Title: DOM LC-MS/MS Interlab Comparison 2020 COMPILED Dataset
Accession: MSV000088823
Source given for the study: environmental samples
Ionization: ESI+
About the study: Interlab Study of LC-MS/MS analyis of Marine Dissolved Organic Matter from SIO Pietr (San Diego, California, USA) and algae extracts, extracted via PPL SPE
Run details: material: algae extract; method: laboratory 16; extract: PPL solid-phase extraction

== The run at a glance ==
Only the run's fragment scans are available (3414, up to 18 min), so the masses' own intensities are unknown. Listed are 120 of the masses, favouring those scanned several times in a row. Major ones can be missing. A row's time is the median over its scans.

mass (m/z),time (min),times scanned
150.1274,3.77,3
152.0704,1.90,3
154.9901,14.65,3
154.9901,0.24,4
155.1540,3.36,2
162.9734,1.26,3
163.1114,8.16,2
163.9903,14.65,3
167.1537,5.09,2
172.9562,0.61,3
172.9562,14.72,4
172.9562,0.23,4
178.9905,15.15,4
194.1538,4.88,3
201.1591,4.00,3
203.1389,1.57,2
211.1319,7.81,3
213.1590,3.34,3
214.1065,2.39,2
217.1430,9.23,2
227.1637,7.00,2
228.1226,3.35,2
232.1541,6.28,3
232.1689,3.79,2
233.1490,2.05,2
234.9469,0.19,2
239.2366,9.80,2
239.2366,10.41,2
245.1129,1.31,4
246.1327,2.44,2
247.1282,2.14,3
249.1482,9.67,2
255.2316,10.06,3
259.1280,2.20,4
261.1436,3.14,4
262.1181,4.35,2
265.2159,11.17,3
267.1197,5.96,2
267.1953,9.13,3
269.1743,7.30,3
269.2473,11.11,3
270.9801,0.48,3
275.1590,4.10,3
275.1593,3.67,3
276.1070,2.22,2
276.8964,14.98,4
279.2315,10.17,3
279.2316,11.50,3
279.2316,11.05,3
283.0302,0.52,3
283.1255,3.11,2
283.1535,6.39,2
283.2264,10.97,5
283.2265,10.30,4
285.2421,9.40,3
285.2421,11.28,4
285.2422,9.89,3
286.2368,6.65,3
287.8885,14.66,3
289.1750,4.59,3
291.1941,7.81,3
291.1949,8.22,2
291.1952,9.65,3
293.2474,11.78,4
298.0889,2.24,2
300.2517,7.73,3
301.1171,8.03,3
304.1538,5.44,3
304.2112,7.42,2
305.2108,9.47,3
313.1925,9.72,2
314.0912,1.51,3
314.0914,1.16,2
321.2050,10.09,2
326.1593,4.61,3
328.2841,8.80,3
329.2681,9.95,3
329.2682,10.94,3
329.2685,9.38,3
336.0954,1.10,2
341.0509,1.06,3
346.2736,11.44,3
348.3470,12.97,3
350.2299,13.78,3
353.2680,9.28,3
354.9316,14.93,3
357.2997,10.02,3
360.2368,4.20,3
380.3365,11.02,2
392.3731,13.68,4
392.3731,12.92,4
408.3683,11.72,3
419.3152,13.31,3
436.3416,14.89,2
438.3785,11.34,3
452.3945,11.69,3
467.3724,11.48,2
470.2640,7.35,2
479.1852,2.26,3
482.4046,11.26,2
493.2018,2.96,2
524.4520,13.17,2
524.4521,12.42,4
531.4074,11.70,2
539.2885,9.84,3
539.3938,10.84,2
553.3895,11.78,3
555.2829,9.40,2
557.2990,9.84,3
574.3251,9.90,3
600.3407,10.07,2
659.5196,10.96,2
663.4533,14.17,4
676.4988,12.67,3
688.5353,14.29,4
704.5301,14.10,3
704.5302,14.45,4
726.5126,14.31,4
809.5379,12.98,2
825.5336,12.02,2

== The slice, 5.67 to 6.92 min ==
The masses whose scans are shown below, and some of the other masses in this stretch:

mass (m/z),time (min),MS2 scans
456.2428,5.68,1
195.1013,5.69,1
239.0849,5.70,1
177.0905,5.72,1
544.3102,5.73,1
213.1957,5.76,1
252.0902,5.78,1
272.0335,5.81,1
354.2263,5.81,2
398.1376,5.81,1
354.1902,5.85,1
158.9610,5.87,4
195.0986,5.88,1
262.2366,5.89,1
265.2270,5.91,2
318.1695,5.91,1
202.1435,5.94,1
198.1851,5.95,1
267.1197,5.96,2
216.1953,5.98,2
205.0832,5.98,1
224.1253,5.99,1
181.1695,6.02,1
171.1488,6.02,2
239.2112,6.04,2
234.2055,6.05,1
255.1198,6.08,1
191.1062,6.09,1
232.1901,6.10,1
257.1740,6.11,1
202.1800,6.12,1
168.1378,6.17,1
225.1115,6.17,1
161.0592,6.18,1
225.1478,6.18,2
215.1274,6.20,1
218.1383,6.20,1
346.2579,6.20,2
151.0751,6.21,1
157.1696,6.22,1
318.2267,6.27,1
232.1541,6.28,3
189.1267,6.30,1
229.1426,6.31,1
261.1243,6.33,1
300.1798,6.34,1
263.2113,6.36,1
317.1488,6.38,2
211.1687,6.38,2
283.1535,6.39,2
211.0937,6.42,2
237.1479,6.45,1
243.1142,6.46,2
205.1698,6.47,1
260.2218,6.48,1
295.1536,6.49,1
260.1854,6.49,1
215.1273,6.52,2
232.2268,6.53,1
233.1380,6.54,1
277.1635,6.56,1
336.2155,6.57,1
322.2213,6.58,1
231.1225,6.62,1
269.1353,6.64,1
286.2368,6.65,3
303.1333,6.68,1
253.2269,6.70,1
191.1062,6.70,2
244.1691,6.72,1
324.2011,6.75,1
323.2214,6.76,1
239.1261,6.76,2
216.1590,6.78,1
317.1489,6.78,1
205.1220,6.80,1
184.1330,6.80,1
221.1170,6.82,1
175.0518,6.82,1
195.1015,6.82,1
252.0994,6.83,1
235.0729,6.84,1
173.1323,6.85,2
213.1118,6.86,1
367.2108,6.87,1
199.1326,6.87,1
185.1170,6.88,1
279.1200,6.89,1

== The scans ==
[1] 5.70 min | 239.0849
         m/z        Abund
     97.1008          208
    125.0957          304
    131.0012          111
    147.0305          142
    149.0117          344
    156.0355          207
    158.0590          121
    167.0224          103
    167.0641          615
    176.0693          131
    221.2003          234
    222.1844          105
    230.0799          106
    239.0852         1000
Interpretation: By mass alone: 125.0957 C8H13O+, 97.1008 C7H13+.

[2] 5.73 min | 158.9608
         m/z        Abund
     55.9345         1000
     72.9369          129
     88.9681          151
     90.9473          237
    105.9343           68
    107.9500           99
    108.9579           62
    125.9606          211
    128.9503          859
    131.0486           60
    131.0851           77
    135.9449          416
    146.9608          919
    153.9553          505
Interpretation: Likely inorganic or metal-containing ion. Estimated probability 0.80.

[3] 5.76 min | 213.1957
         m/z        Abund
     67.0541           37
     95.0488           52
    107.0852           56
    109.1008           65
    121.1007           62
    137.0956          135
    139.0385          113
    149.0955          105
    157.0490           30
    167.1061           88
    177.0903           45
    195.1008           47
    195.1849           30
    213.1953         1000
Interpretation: Neutral losses: H2O to 195.1849. By mass alone: 109.1008 C8H13+, 67.0541 C5H7+.

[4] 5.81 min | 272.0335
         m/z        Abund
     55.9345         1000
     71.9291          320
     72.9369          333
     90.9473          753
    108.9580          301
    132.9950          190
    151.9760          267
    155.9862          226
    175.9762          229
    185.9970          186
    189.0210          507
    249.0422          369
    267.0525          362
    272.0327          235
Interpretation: Likely inorganic or metal-containing ion. Estimated probability 0.80.

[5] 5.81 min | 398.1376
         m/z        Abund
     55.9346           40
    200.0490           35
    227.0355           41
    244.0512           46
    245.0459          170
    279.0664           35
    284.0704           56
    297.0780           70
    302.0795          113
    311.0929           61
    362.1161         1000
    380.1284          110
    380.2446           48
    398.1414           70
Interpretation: Formula candidates: C25H20NO4+ 0.64; C17H24N3O6S+ 0.36. If C25H20NO4+: fragments: 380.1284 C25H18NO3+, 362.1161 C25H16NO2+, 302.0795 C19H12NO3+, 284.0704 C19H10NO2+. Neutral losses: 2 H2O to 362.1161.

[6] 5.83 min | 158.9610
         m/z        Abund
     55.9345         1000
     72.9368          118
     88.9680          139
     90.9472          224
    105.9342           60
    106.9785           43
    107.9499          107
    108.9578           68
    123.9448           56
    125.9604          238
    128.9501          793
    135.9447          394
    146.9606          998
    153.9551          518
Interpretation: Likely inorganic or metal-containing ion. Estimated probability 0.80.

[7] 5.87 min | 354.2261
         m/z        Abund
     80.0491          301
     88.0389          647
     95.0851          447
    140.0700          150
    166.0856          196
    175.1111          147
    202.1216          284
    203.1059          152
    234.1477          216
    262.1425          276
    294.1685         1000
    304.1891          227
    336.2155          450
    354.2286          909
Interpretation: Reads as calcium adduct ion (CaC13H36N3O5+). Estimated probability 0.52.

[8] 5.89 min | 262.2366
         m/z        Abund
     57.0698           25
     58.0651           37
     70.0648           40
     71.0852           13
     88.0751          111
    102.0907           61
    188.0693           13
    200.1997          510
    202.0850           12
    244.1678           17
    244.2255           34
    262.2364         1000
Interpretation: [M+H]+ of C14H31NO3; best candidate, uncertain: 2-[2-(2-hydroxyethoxy)ethyl-octylamino]ethanol, CCCCCCCCN(CCO)CCOCCO. Estimated probability 0.70.
Possible structures for C14H31NO3 [M+H]+ (probability):
2-[2-(2-hydroxyethoxy)ethyl-octylamino]ethanol, CCCCCCCCN(CCO)CCOCCO 70%
something else 30%
Annotated peaks:
57.0698: C4H9+
58.0651: C3H8N+
70.0648: C4H8N+
88.0751: C4H10NO+
102.0907: C5H12NO+
200.1997: C12H26NO+ loss of C2H6O2
262.2364: precursor

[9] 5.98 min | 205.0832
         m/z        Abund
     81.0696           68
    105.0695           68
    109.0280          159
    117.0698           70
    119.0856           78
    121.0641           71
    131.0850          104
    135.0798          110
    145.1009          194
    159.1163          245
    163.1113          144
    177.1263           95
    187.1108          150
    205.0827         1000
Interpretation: Ion formula probably C10H14NaO3+. Estimated probability 0.82.
Annotated peaks:
81.0696: C6H9+
105.0695: C8H9+
109.0280: C6H5O2+ loss of C4H9NaO
117.0698: C9H9+
119.0856: C9H11+ loss of CH3NaO3
121.0641: C8H9O+ loss of C2H5NaO2
131.0850: C10H11+
135.0798: C9H11O+ loss of CH3NaO2
205.0827: precursor

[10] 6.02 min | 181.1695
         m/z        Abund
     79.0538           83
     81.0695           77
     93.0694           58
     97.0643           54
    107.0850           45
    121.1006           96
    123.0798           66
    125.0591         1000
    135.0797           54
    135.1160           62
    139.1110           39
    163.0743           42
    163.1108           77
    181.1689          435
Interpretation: Ion formula probably C11H21N2+. Some main peaks are unassigned, so the spectrum may be mixed.

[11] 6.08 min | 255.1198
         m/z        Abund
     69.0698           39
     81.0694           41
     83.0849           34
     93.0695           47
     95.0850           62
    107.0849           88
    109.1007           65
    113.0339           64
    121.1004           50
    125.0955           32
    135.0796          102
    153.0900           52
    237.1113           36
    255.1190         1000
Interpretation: By mass alone: 125.0955 C8H13O+, 109.1007 C8H13+, 95.0850 C7H11+, 93.0695 C7H9+, 83.0849 C6H11+, 81.0694 C6H9+, 69.0698 C5H9+.

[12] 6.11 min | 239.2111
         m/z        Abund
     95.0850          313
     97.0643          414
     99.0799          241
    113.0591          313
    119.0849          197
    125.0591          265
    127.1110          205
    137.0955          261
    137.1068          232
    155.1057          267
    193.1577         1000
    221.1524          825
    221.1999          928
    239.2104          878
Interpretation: C14H27N2O+; most likely C14H26N2O as [M+H]+. No structure assigned. This scan alone may not settle the call. Estimated probability 0.87.
Annotated peaks:
95.0850: C7H11+
97.0643: C6H9O+
99.0799: C6H11O+
119.0849: C9H11+
127.1110: C8H15O+
137.0955: C9H13O+
137.1068: C8H13N2+
193.1577: C13H21O+ loss of CH6N2
221.1999: C14H25N2+ loss of H2O
239.2104: precursor

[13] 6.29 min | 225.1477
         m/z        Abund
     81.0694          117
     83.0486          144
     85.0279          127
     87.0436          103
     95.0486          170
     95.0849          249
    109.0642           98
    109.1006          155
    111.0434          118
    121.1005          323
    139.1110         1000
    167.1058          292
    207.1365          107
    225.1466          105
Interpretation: C13H21O3+; most likely C13H20O3 as [M+H]+. No structure assigned. Estimated probability 0.76.
Annotated peaks:
81.0694: C6H9+
83.0486: C5H7O+
85.0279: C4H5O2+
87.0436: C4H7O2+
95.0486: C6H7O+
95.0849: C7H11+
109.0642: C7H9O+
109.1006: C8H13+
111.0434: C6H7O2+
121.1005: C9H13+
139.1110: C9H15O+ loss of C4H6O2
167.1058: C10H15O2+ loss of C3H6O
207.1365: C13H19O2+ loss of H2O
225.1466: precursor

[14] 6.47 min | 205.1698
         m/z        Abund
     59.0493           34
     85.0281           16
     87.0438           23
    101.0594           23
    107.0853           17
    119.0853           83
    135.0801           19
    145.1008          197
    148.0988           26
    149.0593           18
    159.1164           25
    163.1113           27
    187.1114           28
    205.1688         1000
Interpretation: Ion formula probably C13H21N2+. Estimated probability 0.62.
Annotated peaks:
107.0853: C8H11+ loss of C5H10N2
119.0853: C9H11+ loss of C4H10N2
145.1008: C11H13+ loss of C2H8N2
148.0988: C9H12N2+•
159.1164: C12H15+ loss of CH6N2
205.1688: precursor

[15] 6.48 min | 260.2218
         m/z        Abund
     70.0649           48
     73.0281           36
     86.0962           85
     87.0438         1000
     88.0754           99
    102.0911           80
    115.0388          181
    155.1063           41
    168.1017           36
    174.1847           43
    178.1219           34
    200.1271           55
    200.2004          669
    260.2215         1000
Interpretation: C14H30NO3+; most likely C14H29NO3 as [M+H]+. No structure assigned. Estimated probability 0.87.
Possible structures for C14H29NO3 [M+H]+ (probability):
CCCCCCCCN(CCO)CCOC(C)=O (in silico) 15%
something else 85%
Annotated peaks:
70.0649: C4H8N+
86.0962: C5H12N+
87.0438: C4H7O2+
88.0754: C4H10NO+
102.0911: C5H12NO+
115.0388: C5H7O3+
174.1847: C10H24NO+ loss of C4H6O2
200.2004: C12H26NO+ loss of C2H4O2
260.2215: precursor

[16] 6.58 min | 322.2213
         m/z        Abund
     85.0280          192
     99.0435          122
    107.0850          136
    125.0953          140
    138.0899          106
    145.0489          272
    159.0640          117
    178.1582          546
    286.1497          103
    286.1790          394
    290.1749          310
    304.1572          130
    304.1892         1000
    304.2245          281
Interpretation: By mass alone: 107.0850 C8H11+, 99.0435 C5H7O2+, 85.0280 C4H5O2+.

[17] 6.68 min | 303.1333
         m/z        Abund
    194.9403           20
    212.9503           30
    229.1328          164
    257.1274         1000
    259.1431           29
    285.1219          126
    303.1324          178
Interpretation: Composition C16H19N2O4+; not identified further. Estimated probability 1.00.
Annotated peaks:
229.1328: C14H17N2O+ loss of C2H2O3
257.1274: C15H17N2O2+ loss of CH2O2
285.1219: C16H17N2O3+ loss of H2O
303.1324: precursor

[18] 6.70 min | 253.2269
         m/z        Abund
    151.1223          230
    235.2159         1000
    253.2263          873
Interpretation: C15H29N2O+; most likely C15H28N2O as [M+H]+. No structure assigned. Estimated probability 0.96.
Annotated peaks:
151.1223: C9H15N2+
235.2159: C15H27N2+ loss of H2O
253.2263: precursor

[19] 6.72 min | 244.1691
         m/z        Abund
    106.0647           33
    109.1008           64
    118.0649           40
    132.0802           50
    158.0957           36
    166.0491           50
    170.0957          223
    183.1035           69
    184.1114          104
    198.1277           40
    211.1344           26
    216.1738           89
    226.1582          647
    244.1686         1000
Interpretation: C16H22NO+; most likely C16H21NO as [M+H]+. No structure assigned. Estimated probability 0.76.
Possible structures for C16H21NO [M+H]+ (probability):
3-anilino-1,7,7-trimethylbicyclo[2.2.1]heptan-2-one, CC12CCC(C(Nc3ccccc3)C1=O)C2(C)C 8%
CC12CCC(C(c3ccccc3N)C1=O)C2(C)C (in silico) 3%
something else 89%
Annotated peaks:
106.0647: C7H8N+
109.1008: C8H13+
118.0649: C8H8N+
132.0802: C9H10N+
158.0957: C11H12N+ loss of C5H10O
170.0957: C12H12N+ loss of C4H10O
183.1035: C13H13N+•
184.1114: C13H14N+ loss of C3H8O
198.1277: C14H16N+ loss of C2H6O
216.1738: C15H22N+ loss of CO
226.1582: C16H20N+ loss of H2O
244.1686: precursor

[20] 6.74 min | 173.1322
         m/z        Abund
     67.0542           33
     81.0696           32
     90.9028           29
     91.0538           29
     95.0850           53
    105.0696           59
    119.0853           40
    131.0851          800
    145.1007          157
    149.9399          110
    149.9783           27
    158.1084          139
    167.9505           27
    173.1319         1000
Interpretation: Composition C13H17+; not identified further. Estimated probability 1.00.
Annotated peaks:
67.0542: C5H7+
81.0696: C6H9+ loss of C7H8
95.0850: C7H11+ loss of C6H6
105.0696: C8H9+ loss of C5H8
119.0853: C9H11+ loss of C4H6
131.0851: C10H11+ loss of C3H6
145.1007: C11H13+ loss of C2H4
158.1084: C12H14+•
173.1319: precursor

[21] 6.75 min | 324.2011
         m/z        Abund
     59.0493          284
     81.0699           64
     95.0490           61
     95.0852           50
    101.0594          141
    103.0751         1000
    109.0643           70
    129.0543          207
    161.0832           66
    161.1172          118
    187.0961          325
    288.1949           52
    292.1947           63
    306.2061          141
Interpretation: Ion formula probably C14H30NO7+. This ion alone may not settle the call. Estimated probability 0.72.
Annotated peaks:
59.0493: C3H7O+
81.0699: C6H9+
95.0490: C6H7O+
95.0852: C7H11+
101.0594: C5H9O2+
103.0751: C5H11O2+
109.0643: C7H9O+
129.0543: C6H9O3+
161.1172: C8H17O3+

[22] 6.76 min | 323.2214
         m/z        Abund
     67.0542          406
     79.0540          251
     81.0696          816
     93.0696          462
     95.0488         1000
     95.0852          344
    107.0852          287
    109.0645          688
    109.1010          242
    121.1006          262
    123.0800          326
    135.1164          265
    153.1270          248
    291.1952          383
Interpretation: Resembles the [M+H-H2O]+ spectrum of FA 18:3;O2 (m/z 293.2111); the precursor differs by +CH2O. Ion formula C19H31O4+. Treat the relationship as a lead only.
Annotated peaks:
67.0542: C5H7+
79.0540: C6H7+
81.0696: C6H9+
93.0696: C7H9+
95.0488: C6H7O+
95.0852: C7H11+
107.0852: C8H11+
109.0645: C7H9O+
109.1010: C8H13+
121.1006: C9H13+
123.0800: C8H11O+
135.1164: C10H15+
153.1270: C10H17O+

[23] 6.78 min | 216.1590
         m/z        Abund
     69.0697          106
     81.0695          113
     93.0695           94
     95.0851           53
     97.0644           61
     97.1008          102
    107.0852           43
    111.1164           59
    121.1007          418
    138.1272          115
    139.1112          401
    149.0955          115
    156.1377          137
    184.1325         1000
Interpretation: C11H22NO3+; most likely C11H21NO3 as [M+H]+. No structure assigned. Estimated probability 1.00. Likely class: Fatty Acyls.
Annotated peaks:
69.0697: C5H9+
81.0695: C6H9+
93.0695: C7H9+
95.0851: C7H11+
97.0644: C6H9O+
97.1008: C7H13+
107.0852: C8H11+
111.1164: C8H15+
121.1007: C9H13+
138.1272: C9H16N+ loss of C2H6O3
139.1112: C9H15O+ loss of C2H7NO2
149.0955: C10H13O+
156.1377: C9H18NO+ loss of C2H4O2
184.1325: C10H18NO2+ loss of CH4O

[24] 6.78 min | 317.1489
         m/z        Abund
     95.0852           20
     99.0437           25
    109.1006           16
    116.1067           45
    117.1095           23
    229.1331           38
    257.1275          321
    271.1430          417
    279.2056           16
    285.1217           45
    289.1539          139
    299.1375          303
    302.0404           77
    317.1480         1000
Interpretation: C17H21N2O4+; most likely C17H20N2O4 as [M+H]+. No structure assigned. Estimated probability 0.83.
Annotated peaks:
95.0852: C7H11+
99.0437: C5H7O2+
116.1067: C6H14NO+
229.1331: C14H17N2O+ loss of C3H4O3
257.1275: C15H17N2O2+ loss of C2H4O2
271.1430: C16H19N2O2+ loss of CH2O2
285.1217: C16H17N2O3+ loss of CH4O
289.1539: C16H21N2O3+ loss of CO
299.1375: C17H19N2O3+ loss of H2O
317.1480: precursor

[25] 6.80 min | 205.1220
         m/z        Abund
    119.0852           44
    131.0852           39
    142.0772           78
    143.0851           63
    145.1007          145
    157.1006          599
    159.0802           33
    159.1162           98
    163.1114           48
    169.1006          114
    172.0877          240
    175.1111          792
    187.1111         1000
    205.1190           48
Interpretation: Composition C13H17O2+; not identified further. Estimated probability 1.00.
Annotated peaks:
119.0852: C9H11+ loss of C4H6O2
143.0851: C11H11+ loss of C2H6O2
145.1007: C11H13+ loss of C2H4O2
157.1006: C12H13+ loss of CH4O2
159.1162: C12H15+ loss of CH2O2
163.1114: C11H15O+ loss of C2H2O
169.1006: C13H13+ loss of 2 H2O
172.0877: C12H12O+•
175.1111: C12H15O+ loss of CH2O
187.1111: C13H15O+ loss of H2O

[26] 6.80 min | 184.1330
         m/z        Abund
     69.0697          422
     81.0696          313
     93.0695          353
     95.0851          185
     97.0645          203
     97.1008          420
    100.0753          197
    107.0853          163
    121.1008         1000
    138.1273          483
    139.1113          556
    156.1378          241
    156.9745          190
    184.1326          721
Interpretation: Composition C10H18NO2+; not identified further. Estimated probability 1.00.
Annotated peaks:
69.0697: C5H9+
81.0696: C6H9+
93.0695: C7H9+ loss of C3H9NO2
95.0851: C7H11+ loss of C3H7NO2
97.0645: C6H9O+ loss of C4H9NO
97.1008: C7H13+ loss of C3H5NO2
100.0753: C5H10NO+ loss of C5H8O
107.0853: C8H11+ loss of C2H7NO2
121.1008: C9H13+ loss of CH5NO2
138.1273: C9H16N+ loss of CH2O2
139.1113: C9H15O+ loss of CH3NO
156.1378: C9H18NO+ loss of CO
184.1326: precursor

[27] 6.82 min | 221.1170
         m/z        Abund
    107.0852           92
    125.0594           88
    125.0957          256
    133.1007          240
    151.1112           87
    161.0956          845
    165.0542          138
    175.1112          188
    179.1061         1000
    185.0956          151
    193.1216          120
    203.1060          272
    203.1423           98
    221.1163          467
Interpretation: Composition C13H17O3+; not identified further. Estimated probability 1.00.
Annotated peaks:
107.0852: C8H11+
125.0594: C7H9O2+ loss of C6H8O
125.0957: C8H13O+ loss of C5H4O2
133.1007: C10H13+ loss of C3H4O3
151.1112: C10H15O+ loss of C3H2O2
161.0956: C11H13O+ loss of C2H4O2
165.0542: C9H9O3+ loss of C4H8
175.1112: C12H15O+ loss of CH2O2
179.1061: C11H15O2+ loss of C2H2O
185.0956: C13H13O+ loss of 2 H2O
193.1216: C12H17O2+ loss of CO
203.1060: C13H15O2+ loss of H2O
221.1163: precursor

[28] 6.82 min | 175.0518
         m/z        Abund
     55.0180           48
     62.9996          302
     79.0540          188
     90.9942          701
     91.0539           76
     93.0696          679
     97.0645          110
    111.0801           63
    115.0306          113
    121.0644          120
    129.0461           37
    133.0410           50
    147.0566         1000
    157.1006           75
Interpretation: Composition C8H12ClO2+; not identified further. Estimated probability 0.99.
Annotated peaks:
55.0180: C3H3O+
62.9996: C2H4Cl+
79.0540: C6H7+ loss of C2H5ClO2
90.9942: C3H4ClO+ loss of C5H8O
91.0539: C7H7+
93.0696: C7H9+ loss of CH3ClO2
97.0645: C6H9O+ loss of C2H3ClO
111.0801: C7H11O+ loss of CHClO
115.0306: C6H8Cl+ loss of C2H4O2
121.0644: C8H9O+
133.0410: C6H10ClO+ loss of C2H2O
147.0566: C7H12ClO+ loss of CO

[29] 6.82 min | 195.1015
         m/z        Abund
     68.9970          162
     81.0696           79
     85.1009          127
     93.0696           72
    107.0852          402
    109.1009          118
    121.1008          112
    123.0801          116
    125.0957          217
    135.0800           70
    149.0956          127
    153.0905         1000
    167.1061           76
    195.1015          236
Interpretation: Composition C11H15O3+; not identified further. Estimated probability 1.00.
Annotated peaks:
68.9970: C3HO2+
81.0696: C6H9+
93.0696: C7H9+
107.0852: C8H11+ loss of C3H4O3
109.1009: C8H13+ loss of C3H2O3
121.1008: C9H13+ loss of C2H2O3
123.0801: C8H11O+ loss of C3H4O2
125.0957: C8H13O+ loss of C3H2O2
135.0800: C9H11O+ loss of C2H4O2
149.0956: C10H13O+ loss of CH2O2
153.0905: C9H13O2+ loss of C2H2O
167.1061: C10H15O2+ loss of CO
195.1015: precursor

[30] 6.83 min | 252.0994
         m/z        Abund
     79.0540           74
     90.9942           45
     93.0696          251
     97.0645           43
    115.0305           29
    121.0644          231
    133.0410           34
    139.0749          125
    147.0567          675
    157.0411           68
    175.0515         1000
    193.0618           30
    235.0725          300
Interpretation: C10H19ClNO4+; most likely C10H15ClO4 as [M+NH4]+. No structure assigned. Estimated probability 0.96.
Annotated peaks:
79.0540: C6H7+
90.9942: C3H4ClO+
93.0696: C7H9+
97.0645: C6H9O+
121.0644: C8H9O+
139.0749: C8H11O2+
147.0567: C7H12ClO+
157.0411: C8H10ClO+
175.0515: C8H12ClO2+ loss of C2H7NO2
235.0725: C10H16ClO4+ loss of NH3

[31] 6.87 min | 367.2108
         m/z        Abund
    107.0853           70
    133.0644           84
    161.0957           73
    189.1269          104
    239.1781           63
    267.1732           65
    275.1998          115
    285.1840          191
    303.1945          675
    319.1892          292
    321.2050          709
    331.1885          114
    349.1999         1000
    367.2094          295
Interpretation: C20H31O6+; most likely C20H30O6 as [M+H]+. No structure assigned. Estimated probability 0.91.
Annotated peaks:
107.0853: C8H11+
133.0644: C9H9O+
161.0957: C11H13O+
189.1269: C13H17O+
239.1781: C18H23+
267.1732: C19H23O+
275.1998: C18H27O2+ loss of C2H4O4
285.1840: C19H25O2+
303.1945: C19H27O3+ loss of CH2O2 + H2O
319.1892: C19H27O4+ loss of CH4O2
321.2050: C19H29O4+ loss of CH2O2
331.1885: C20H27O4+ loss of 2 H2O
349.1999: C20H29O5+ loss of H2O
367.2094: precursor

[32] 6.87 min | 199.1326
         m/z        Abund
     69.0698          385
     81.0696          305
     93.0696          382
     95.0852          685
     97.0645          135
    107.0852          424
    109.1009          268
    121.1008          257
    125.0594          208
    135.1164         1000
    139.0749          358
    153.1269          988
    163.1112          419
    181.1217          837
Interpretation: Composition C11H19O3+; not identified further. Estimated probability 1.00.
Annotated peaks:
69.0698: C5H9+
81.0696: C6H9+
93.0696: C7H9+
95.0852: C7H11+
97.0645: C6H9O+
107.0852: C8H11+ loss of C3H8O3
109.1009: C8H13+ loss of C3H6O3
121.1008: C9H13+ loss of C2H6O3
125.0594: C7H9O2+ loss of C4H10O
135.1164: C10H15+ loss of CH2O2 + H2O
139.0749: C8H11O2+ loss of C3H8O
153.1269: C10H17O+ loss of CH2O2
163.1112: C11H15O+ loss of 2 H2O
181.1217: C11H17O2+ loss of H2O

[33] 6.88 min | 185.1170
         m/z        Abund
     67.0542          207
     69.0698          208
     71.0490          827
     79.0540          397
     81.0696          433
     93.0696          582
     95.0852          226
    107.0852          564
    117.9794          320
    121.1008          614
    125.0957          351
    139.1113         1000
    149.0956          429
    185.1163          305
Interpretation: C10H17O3+; most likely C10H16O3 as [M+H]+. No structure assigned. Estimated probability 0.74.
Annotated peaks:
67.0542: C5H7+
69.0698: C5H9+
71.0490: C4H7O+
79.0540: C6H7+
81.0696: C6H9+
93.0696: C7H9+ loss of C3H8O3
95.0852: C7H11+ loss of C3H6O3
107.0852: C8H11+ loss of C2H6O3
121.1008: C9H13+ loss of CH2O2 + H2O
125.0957: C8H13O+ loss of C2H4O2
139.1113: C9H15O+ loss of CH2O2
149.0956: C10H13O+ loss of 2 H2O
185.1163: precursor

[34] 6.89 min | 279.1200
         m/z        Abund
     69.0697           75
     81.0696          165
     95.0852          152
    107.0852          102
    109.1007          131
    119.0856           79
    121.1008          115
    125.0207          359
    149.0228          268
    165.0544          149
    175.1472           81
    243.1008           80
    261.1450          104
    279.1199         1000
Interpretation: C13H20NaO5+; most likely C13H20O5 as [M+Na]+. No structure assigned. Estimated probability 0.97.
Annotated peaks:
69.0697: C5H9+
81.0696: C6H9+
95.0852: C7H11+
107.0852: C8H11+
109.1007: C8H13+
119.0856: C9H11+
121.1008: C9H13+
125.0207: C4H6NaO3+
149.0228: C8H5O3+
165.0544: C9H9O3+
279.1199: precursor

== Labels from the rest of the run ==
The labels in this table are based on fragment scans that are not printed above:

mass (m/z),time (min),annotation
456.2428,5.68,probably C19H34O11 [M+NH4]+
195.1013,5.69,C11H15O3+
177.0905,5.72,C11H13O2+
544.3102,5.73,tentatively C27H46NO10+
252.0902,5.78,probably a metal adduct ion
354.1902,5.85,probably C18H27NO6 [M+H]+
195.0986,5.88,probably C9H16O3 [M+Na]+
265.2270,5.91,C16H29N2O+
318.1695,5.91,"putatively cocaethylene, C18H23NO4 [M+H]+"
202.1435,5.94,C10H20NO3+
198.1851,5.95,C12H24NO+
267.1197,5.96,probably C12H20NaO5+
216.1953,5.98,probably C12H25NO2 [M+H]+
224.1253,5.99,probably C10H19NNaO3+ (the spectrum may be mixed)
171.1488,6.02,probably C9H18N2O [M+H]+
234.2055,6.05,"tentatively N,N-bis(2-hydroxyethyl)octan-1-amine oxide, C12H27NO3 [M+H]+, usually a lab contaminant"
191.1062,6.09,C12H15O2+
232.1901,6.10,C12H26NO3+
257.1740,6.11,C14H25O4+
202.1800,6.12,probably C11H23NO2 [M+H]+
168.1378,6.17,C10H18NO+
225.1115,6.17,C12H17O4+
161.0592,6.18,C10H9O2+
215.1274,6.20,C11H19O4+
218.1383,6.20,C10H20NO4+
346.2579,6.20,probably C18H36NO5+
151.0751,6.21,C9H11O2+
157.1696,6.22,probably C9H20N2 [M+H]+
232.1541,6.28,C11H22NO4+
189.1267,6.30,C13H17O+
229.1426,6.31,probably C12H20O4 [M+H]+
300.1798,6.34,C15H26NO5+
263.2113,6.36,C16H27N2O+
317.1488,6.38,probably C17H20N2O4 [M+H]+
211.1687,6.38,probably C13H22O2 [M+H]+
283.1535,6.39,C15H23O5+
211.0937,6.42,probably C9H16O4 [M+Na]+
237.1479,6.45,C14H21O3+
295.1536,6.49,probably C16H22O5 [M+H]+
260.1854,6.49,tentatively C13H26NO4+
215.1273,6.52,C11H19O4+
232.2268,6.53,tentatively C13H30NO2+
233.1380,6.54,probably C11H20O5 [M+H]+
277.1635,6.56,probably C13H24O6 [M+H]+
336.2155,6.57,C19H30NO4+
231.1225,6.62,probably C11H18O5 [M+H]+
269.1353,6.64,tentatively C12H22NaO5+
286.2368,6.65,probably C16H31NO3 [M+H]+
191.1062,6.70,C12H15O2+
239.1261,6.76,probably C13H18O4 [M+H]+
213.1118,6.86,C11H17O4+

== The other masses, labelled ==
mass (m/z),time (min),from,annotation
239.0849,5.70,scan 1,unassigned
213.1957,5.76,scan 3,unassigned
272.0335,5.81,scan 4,probably an inorganic or metal-containing ion
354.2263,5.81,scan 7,probably a calcium adduct ion
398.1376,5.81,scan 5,unassigned
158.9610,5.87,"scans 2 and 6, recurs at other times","probably an inorganic or metal-containing ion (perhaps background, or a peak's tail)"
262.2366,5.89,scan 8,"tentatively 2-[2-(2-hydroxyethoxy)ethyl-octylamino]ethanol, C14H31NO3 [M+H]+, usually a lab contaminant"
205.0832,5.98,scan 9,tentatively C10H14NaO3+
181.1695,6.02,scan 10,tentatively C11H21N2+ (the spectrum may be mixed)
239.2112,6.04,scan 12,probably C14H26N2O [M+H]+
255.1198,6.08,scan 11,unassigned
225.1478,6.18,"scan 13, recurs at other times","probably C13H20O3 [M+H]+ (perhaps background, or a peak's tail)"
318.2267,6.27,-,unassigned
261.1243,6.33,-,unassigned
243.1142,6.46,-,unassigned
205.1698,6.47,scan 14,tentatively C13H21N2+
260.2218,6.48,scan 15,probably C14H29NO3 [M+H]+
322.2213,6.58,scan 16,unassigned
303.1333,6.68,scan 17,C16H19N2O4+
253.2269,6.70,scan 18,probably C15H28N2O [M+H]+
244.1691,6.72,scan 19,probably C16H21NO [M+H]+
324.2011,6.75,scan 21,tentatively C14H30NO7+
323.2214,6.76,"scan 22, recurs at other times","C19H31O4+ (perhaps background, or a peak's tail)"
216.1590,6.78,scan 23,probably C11H21NO3 [M+H]+
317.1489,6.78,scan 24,probably C17H20N2O4 [M+H]+
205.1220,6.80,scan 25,C13H17O2+
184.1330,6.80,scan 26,C10H18NO2+
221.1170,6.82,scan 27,C13H17O3+
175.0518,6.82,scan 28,C8H12ClO2+
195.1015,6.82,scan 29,C11H15O3+
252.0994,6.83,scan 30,probably C10H15ClO4 [M+NH4]+
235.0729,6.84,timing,probably [M+H]+ of the molecule that gives 252.0994 (C10H15ClO4)
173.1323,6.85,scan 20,C13H17+
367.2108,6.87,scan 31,probably C20H30O6 [M+H]+
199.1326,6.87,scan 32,C11H19O3+
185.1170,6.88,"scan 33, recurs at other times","probably C10H16O3 [M+H]+ (perhaps background, or a peak's tail)"
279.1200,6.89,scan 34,probably C13H20O5 [M+Na]+

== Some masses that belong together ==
- At 6.83 min, 2 masses probably come from one molecule, C10H15ClO4: 252.0994 [M+NH4]+ and 235.0729 [M+H]+.